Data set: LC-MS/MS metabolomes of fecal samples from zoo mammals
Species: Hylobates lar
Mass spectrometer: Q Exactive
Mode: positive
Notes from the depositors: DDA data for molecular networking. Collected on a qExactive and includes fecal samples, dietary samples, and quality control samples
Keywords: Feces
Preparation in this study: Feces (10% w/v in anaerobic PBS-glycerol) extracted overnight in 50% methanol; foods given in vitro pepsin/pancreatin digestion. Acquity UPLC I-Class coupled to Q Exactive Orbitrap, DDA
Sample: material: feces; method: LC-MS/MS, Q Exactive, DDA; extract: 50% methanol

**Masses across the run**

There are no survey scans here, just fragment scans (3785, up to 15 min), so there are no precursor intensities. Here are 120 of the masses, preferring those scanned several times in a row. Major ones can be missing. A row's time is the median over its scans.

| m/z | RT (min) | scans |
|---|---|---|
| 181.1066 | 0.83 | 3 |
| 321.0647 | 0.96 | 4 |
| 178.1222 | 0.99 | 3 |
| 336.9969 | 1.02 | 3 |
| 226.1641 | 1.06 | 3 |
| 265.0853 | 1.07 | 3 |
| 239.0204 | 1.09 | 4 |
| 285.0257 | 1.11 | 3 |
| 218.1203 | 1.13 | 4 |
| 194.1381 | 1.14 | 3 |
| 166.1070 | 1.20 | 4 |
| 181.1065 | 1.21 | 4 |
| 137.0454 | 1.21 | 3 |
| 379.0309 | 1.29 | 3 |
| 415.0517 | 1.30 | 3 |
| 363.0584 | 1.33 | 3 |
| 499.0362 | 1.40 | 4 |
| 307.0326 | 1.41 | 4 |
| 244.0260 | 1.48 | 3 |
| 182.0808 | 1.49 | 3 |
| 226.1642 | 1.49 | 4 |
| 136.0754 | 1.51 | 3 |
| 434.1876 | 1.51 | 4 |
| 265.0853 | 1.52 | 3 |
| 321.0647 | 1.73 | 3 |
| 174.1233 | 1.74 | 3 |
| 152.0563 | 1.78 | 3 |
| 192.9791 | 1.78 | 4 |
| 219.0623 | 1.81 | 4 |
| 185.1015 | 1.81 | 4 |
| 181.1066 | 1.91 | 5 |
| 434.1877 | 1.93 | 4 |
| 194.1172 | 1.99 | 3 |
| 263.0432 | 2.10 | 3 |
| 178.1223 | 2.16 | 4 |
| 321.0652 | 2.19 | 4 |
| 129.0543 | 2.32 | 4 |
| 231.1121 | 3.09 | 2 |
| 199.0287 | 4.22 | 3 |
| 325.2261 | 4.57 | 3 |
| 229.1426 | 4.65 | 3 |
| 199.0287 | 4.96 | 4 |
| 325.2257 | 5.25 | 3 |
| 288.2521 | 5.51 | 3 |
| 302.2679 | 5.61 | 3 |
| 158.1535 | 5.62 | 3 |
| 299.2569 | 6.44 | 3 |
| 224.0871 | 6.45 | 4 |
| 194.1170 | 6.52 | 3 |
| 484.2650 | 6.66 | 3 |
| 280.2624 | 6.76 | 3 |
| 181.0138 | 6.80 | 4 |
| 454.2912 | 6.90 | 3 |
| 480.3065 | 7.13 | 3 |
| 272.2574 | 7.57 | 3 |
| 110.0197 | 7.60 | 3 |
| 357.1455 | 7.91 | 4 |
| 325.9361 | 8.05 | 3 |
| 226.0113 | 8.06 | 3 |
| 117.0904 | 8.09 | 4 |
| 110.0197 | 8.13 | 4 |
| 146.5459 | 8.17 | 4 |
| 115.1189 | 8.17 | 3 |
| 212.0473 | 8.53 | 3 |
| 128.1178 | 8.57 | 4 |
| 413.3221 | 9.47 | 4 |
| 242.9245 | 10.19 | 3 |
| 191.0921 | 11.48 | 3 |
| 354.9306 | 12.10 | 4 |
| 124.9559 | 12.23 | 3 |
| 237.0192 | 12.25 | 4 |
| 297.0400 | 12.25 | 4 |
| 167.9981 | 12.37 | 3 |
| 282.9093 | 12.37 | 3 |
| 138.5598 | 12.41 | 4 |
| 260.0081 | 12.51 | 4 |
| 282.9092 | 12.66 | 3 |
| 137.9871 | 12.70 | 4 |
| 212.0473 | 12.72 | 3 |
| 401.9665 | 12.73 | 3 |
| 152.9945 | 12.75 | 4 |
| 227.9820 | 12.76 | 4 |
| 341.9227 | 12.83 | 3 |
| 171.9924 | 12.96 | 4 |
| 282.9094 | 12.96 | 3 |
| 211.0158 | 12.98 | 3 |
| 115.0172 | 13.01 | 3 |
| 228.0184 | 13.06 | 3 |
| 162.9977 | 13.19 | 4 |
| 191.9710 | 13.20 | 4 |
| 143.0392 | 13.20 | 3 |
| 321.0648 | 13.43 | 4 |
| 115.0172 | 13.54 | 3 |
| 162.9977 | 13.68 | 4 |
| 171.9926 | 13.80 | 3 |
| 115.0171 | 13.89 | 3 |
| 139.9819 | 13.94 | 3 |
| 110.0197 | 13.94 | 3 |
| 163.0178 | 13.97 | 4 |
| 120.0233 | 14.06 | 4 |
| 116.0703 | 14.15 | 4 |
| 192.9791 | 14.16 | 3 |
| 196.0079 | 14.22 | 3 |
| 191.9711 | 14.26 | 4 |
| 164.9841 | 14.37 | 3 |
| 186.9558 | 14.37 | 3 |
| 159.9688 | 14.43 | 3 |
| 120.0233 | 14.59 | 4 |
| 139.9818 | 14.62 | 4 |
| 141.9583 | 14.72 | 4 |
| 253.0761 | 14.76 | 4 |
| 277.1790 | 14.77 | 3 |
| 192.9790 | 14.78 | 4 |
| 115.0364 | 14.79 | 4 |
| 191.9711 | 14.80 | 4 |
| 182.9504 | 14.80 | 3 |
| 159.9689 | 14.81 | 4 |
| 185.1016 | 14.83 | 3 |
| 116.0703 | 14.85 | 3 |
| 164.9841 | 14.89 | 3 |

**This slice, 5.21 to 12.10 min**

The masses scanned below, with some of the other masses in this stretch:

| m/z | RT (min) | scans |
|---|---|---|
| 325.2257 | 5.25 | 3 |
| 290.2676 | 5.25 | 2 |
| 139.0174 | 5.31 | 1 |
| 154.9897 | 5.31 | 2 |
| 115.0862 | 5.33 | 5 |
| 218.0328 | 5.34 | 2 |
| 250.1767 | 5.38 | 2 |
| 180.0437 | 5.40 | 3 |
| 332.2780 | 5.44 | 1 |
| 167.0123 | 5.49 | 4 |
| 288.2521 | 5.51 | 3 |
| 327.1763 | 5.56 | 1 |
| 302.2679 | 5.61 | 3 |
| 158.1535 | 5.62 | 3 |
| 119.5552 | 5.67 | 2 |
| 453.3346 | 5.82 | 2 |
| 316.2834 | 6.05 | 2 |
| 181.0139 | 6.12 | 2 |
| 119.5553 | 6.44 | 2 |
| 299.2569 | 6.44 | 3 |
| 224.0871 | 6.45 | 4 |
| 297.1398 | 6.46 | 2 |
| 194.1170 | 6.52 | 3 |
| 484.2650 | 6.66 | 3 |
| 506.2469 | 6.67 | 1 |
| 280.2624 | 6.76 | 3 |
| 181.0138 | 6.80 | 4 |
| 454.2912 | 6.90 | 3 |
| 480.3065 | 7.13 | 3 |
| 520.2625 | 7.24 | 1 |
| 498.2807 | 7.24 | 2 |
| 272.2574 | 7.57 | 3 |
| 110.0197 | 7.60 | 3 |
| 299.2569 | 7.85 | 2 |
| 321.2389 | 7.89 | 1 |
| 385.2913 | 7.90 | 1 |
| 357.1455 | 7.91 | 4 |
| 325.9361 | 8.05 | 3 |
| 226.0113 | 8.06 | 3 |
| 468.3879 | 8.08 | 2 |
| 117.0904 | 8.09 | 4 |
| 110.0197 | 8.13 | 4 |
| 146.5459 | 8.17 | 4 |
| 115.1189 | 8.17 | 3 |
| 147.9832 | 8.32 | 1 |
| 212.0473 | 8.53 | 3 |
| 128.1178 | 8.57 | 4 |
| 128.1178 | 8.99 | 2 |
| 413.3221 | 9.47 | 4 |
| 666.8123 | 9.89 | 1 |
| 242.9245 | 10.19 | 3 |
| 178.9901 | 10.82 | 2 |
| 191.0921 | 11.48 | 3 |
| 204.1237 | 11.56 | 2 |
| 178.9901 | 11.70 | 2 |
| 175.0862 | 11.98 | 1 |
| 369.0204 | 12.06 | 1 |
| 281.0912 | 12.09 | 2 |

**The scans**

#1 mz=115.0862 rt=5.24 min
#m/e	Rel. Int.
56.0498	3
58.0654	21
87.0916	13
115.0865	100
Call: [M+H]+ of C5H10N2O; best candidate, uncertain: 1,3-Dimethyl-2-imidazolidinone, CN1CCN(C)C1=O.
Assigned peaks: 56.0498 C3H6N+ | 58.0654 C3H8N+ | 87.0916 C4H11N2+ | 115.0865 C5H11N2O+ (precursor)
Chance of each structure for C5H10N2O [M+H]+: 1,3-Dimethyl-2-imidazolidinone, CN1CCN(C)C1=O, p=0.68 | 1-methylpiperazin-2-one, CN1CCNCC1=O, p=0.07 | other, p=0.25

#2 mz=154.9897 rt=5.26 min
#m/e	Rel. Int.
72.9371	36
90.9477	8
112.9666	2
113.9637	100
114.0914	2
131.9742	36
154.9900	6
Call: Likely inorganic or metal-containing ion.

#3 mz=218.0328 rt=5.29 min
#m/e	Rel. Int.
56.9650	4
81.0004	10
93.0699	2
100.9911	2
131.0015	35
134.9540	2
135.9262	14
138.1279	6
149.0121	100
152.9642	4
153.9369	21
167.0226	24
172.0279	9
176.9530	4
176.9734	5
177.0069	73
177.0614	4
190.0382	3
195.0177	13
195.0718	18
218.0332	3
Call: Likely metal adduct ion. This scan alone may not settle the call.

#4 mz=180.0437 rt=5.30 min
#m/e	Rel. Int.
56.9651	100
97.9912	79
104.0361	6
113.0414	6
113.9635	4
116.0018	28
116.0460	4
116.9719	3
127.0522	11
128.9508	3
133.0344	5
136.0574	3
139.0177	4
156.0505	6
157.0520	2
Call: Probably not a sample metabolite as such: calcium adduct ion, CaC6H10N3O+.

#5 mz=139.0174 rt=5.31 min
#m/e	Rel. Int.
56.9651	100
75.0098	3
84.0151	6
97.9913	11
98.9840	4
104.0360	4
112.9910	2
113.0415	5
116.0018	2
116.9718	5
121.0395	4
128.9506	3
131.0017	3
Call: Probably not a sample metabolite as such: calcium adduct ion, CaC4H7N2O+.

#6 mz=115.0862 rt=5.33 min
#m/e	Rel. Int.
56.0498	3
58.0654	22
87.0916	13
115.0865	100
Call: [M+H]+ of C5H10N2O; best candidate, uncertain: 1,3-Dimethyl-2-imidazolidinone, CN1CCN(C)C1=O.
Assigned peaks: 56.0498 C3H6N+ | 58.0654 C3H8N+ | 87.0916 C4H11N2+ | 115.0865 C5H11N2O+ (precursor)
Chance of each structure for C5H10N2O [M+H]+: 1,3-Dimethyl-2-imidazolidinone, CN1CCN(C)C1=O, p=0.68 | 1-methylpiperazin-2-one, CN1CCNCC1=O, p=0.07 | other, p=0.25

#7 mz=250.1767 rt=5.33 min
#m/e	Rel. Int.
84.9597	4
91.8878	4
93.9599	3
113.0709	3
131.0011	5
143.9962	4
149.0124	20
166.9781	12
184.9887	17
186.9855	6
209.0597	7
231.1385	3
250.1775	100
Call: Ion formula C13H25NNaO2+; adduct and structure open. Another ion of the same compound would help confirm this.

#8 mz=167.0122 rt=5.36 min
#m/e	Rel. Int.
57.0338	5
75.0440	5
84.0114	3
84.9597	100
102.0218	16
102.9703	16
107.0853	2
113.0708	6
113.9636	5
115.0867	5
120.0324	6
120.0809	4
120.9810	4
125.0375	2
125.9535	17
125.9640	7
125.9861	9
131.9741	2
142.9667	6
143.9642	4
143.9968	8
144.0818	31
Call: Probably not a sample metabolite as such: calcium adduct ion, CaC5H7N2O2+.

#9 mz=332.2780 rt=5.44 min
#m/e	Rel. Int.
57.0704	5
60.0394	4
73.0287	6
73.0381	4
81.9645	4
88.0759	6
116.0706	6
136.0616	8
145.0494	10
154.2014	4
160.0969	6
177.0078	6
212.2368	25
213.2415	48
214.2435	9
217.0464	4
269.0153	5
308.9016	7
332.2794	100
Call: By mass alone: 160.0969 C7H14NO3+, 116.0706 C5H10NO2+, 88.0759 C4H10NO+, 73.0287 C3H5O2+, 57.0704 C4H9+. Formula: undetermined. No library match.

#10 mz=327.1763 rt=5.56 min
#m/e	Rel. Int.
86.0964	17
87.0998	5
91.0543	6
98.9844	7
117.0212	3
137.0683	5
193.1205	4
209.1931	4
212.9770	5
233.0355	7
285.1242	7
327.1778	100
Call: By mass alone: 91.0543 C7H7+, 86.0964 C5H12N+. Formula: undetermined. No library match.

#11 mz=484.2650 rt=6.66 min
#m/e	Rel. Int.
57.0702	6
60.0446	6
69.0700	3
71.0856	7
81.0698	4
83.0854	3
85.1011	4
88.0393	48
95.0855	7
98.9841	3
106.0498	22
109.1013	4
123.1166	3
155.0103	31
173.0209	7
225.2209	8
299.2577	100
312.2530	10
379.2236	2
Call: A weak lead: LPS 15:0, C21H42NO9P, [M+H]+.
Assigned peaks: 57.0702 C4H9+ | 60.0446 C2H6NO+ | 71.0856 C5H11+ | 81.0698 C6H9+ | 88.0393 C3H6NO2+ | 95.0855 C7H11+ | 106.0498 C3H8NO3+ | 155.0103 C3H8O5P+ | 173.0209 C3H10O6P+ | 225.2209 C15H29O+ | 299.2577 C18H35O3+ | 312.2530 C18H34NO3+

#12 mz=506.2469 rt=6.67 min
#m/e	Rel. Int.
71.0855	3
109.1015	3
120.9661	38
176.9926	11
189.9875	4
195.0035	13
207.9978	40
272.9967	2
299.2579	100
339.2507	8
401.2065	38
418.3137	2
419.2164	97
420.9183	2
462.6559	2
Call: Elutes with scan 11, and together they fit one molecule, C21H42NO9P, as [M+H]+ there and [M+Na]+ here. A weak lead: LPS 15:0, C21H42NO9P, [M+Na]+.
Assigned peaks: 176.9926 C3H7NaO5P+ | 189.9875 C3H6NNaO5P+ | 195.0035 C3H9NaO6P+ | 207.9978 C3H8NNaO6P+ | 299.2579 C18H35O3+ | 339.2507 C18H36NaO4+ | 401.2065 C18H35NaO6P+ | 419.2164 C18H37NaO7P+

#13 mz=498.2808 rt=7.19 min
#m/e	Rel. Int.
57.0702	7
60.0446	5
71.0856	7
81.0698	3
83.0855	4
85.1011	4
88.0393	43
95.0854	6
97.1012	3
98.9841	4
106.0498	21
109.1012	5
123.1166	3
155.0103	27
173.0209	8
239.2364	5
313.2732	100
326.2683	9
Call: A weak lead: LPS 16:0, C22H44NO9P, [M+H]+.
Assigned peaks: 57.0702 C4H9+ | 60.0446 C2H6NO+ | 71.0856 C5H11+ | 83.0855 C6H11+ | 88.0393 C3H6NO2+ | 95.0854 C7H11+ | 106.0498 C3H8NO3+ | 109.1012 C8H13+ | 155.0103 C3H8O5P+ | 173.0209 C3H10O6P+ | 239.2364 C16H31O+ | 313.2732 C19H37O3+ | 326.2683 C19H36NO3+

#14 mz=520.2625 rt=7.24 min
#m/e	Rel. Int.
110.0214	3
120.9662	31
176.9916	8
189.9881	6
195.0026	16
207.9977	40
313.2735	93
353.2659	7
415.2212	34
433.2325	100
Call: Elutes with scan 13, and the two masses fit one molecule, C22H44NO9P, as [M+H]+ there and [M+Na]+ here. A weak lead: LPS 16:0, C22H44NO9P, [M+Na]+.
Assigned peaks: 176.9916 C3H7NaO5P+ | 189.9881 C3H6NNaO5P+ | 195.0026 C3H9NaO6P+ | 207.9977 C3H8NNaO6P+ | 313.2735 C19H37O3+ | 353.2659 C19H38NaO4+ | 415.2212 C19H37NaO6P+ | 433.2325 C19H39NaO7P+

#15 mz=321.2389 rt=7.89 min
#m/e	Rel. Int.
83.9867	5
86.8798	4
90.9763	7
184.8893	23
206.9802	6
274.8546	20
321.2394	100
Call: Ion formula C18H34NaO3+; adduct and structure open. Another ion of the same compound would help confirm this.

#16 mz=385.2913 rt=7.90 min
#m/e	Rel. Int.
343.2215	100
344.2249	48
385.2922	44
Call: Ion formula probably C20H42NaO5+. Another ion of the same compound would help confirm this. Some main peaks are unassigned, so the spectrum may be mixed.

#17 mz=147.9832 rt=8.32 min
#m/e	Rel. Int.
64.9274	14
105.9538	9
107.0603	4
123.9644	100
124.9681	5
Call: Likely inorganic or metal-containing ion.

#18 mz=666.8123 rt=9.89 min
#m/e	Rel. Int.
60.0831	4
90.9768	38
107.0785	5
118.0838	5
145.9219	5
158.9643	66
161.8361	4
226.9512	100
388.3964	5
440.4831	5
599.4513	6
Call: Likely inorganic or metal-containing ion.

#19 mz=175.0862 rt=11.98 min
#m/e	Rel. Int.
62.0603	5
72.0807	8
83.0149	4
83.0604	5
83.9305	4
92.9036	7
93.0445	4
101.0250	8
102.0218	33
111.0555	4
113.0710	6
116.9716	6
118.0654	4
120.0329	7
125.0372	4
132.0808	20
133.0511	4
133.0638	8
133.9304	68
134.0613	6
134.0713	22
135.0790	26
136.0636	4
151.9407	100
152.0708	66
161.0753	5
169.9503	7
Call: Ion formula probably C10H11N2O+. The call may need more than this one scan.

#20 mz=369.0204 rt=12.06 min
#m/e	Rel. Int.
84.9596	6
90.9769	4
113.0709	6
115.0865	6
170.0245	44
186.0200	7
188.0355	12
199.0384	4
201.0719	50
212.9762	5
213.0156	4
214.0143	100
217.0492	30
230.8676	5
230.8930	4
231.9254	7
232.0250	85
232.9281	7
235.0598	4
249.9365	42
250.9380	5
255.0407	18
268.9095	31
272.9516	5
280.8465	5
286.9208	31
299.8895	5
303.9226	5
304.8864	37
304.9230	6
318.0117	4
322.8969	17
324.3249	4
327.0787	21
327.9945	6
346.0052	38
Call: By mass alone: 115.0865 C5H11N2O+, 113.0709 C5H9N2O+. Formula: undetermined. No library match.

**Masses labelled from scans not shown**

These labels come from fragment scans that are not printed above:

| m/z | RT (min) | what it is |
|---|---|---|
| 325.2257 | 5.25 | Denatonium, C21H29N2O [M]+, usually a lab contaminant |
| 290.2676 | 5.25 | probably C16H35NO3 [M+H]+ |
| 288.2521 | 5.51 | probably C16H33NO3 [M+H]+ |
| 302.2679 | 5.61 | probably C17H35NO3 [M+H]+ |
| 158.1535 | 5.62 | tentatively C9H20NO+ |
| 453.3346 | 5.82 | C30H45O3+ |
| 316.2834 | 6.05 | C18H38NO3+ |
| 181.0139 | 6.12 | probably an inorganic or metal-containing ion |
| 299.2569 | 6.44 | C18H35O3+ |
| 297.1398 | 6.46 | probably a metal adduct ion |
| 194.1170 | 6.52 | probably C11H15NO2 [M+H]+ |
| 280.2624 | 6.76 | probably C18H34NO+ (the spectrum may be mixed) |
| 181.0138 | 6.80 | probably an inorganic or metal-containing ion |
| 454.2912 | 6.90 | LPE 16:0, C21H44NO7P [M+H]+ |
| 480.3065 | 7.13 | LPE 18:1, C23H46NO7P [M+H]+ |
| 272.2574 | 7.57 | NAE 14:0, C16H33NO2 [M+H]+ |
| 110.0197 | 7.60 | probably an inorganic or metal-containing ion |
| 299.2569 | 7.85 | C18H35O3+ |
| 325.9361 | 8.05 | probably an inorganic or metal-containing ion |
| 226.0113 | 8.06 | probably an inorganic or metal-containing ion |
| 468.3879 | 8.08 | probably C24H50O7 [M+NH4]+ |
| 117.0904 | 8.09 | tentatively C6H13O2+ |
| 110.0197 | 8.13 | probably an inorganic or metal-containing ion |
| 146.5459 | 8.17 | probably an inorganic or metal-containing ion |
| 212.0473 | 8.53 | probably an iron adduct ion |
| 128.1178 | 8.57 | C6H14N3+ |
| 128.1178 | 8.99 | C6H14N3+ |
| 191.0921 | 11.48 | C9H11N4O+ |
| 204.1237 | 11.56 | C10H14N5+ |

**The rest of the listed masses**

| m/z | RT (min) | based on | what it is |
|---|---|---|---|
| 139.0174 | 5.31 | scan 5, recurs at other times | probably a calcium adduct ion (perhaps background, or a peak's tail) |
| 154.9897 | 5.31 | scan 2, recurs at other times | probably an inorganic or metal-containing ion (perhaps background, or a peak's tail) |
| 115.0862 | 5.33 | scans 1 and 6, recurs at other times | tentatively 1,3-Dimethyl-2-imidazolidinone, C5H10N2O [M+H]+ (perhaps background, or a peak's tail) |
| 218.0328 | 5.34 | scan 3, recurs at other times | probably a metal adduct ion (perhaps background, or a peak's tail) |
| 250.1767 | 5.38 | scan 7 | probably C13H25NNaO2+ |
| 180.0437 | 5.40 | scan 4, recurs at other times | probably a calcium adduct ion (perhaps background, or a peak's tail) |
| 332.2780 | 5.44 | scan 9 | unknown |
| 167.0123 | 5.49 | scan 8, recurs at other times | probably a calcium adduct ion (perhaps background, or a peak's tail) |
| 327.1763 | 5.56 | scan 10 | unknown |
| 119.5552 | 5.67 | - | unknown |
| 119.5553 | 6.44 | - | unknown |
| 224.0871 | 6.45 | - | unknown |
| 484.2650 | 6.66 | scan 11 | tentatively LPS 15:0, C21H42NO9P [M+H]+ |
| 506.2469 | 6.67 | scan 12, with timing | probably [M+Na]+ of the molecule that gives 484.2650 (tentatively LPS 15:0) |
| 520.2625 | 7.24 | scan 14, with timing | probably [M+Na]+ of the molecule that gives 498.2807 (tentatively LPS 16:0) |
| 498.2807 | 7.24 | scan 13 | tentatively LPS 16:0, C22H44NO9P [M+H]+ |
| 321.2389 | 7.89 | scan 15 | probably C18H34NaO3+ |
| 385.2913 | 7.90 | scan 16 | tentatively C20H42NaO5+ (the spectrum may be mixed) |
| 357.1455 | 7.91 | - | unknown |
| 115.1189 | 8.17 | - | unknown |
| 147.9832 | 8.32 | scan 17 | probably an inorganic or metal-containing ion |
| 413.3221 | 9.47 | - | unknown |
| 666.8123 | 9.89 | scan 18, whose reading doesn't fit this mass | unknown |
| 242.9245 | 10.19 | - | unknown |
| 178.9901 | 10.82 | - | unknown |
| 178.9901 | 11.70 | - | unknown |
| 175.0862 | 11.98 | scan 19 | tentatively C10H11N2O+ |
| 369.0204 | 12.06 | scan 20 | unknown |
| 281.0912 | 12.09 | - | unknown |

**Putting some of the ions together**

- At 6.66 min, 2 masses probably come from one molecule, tentatively LPS 15:0 (C21H42NO9P): 484.2650 [M+H]+ and 506.2469 [M+Na]+.
- At 7.24 min, 2 masses probably come from one molecule, tentatively LPS 16:0 (C22H44NO9P): 498.2807 [M+H]+ and 520.2625 [M+Na]+.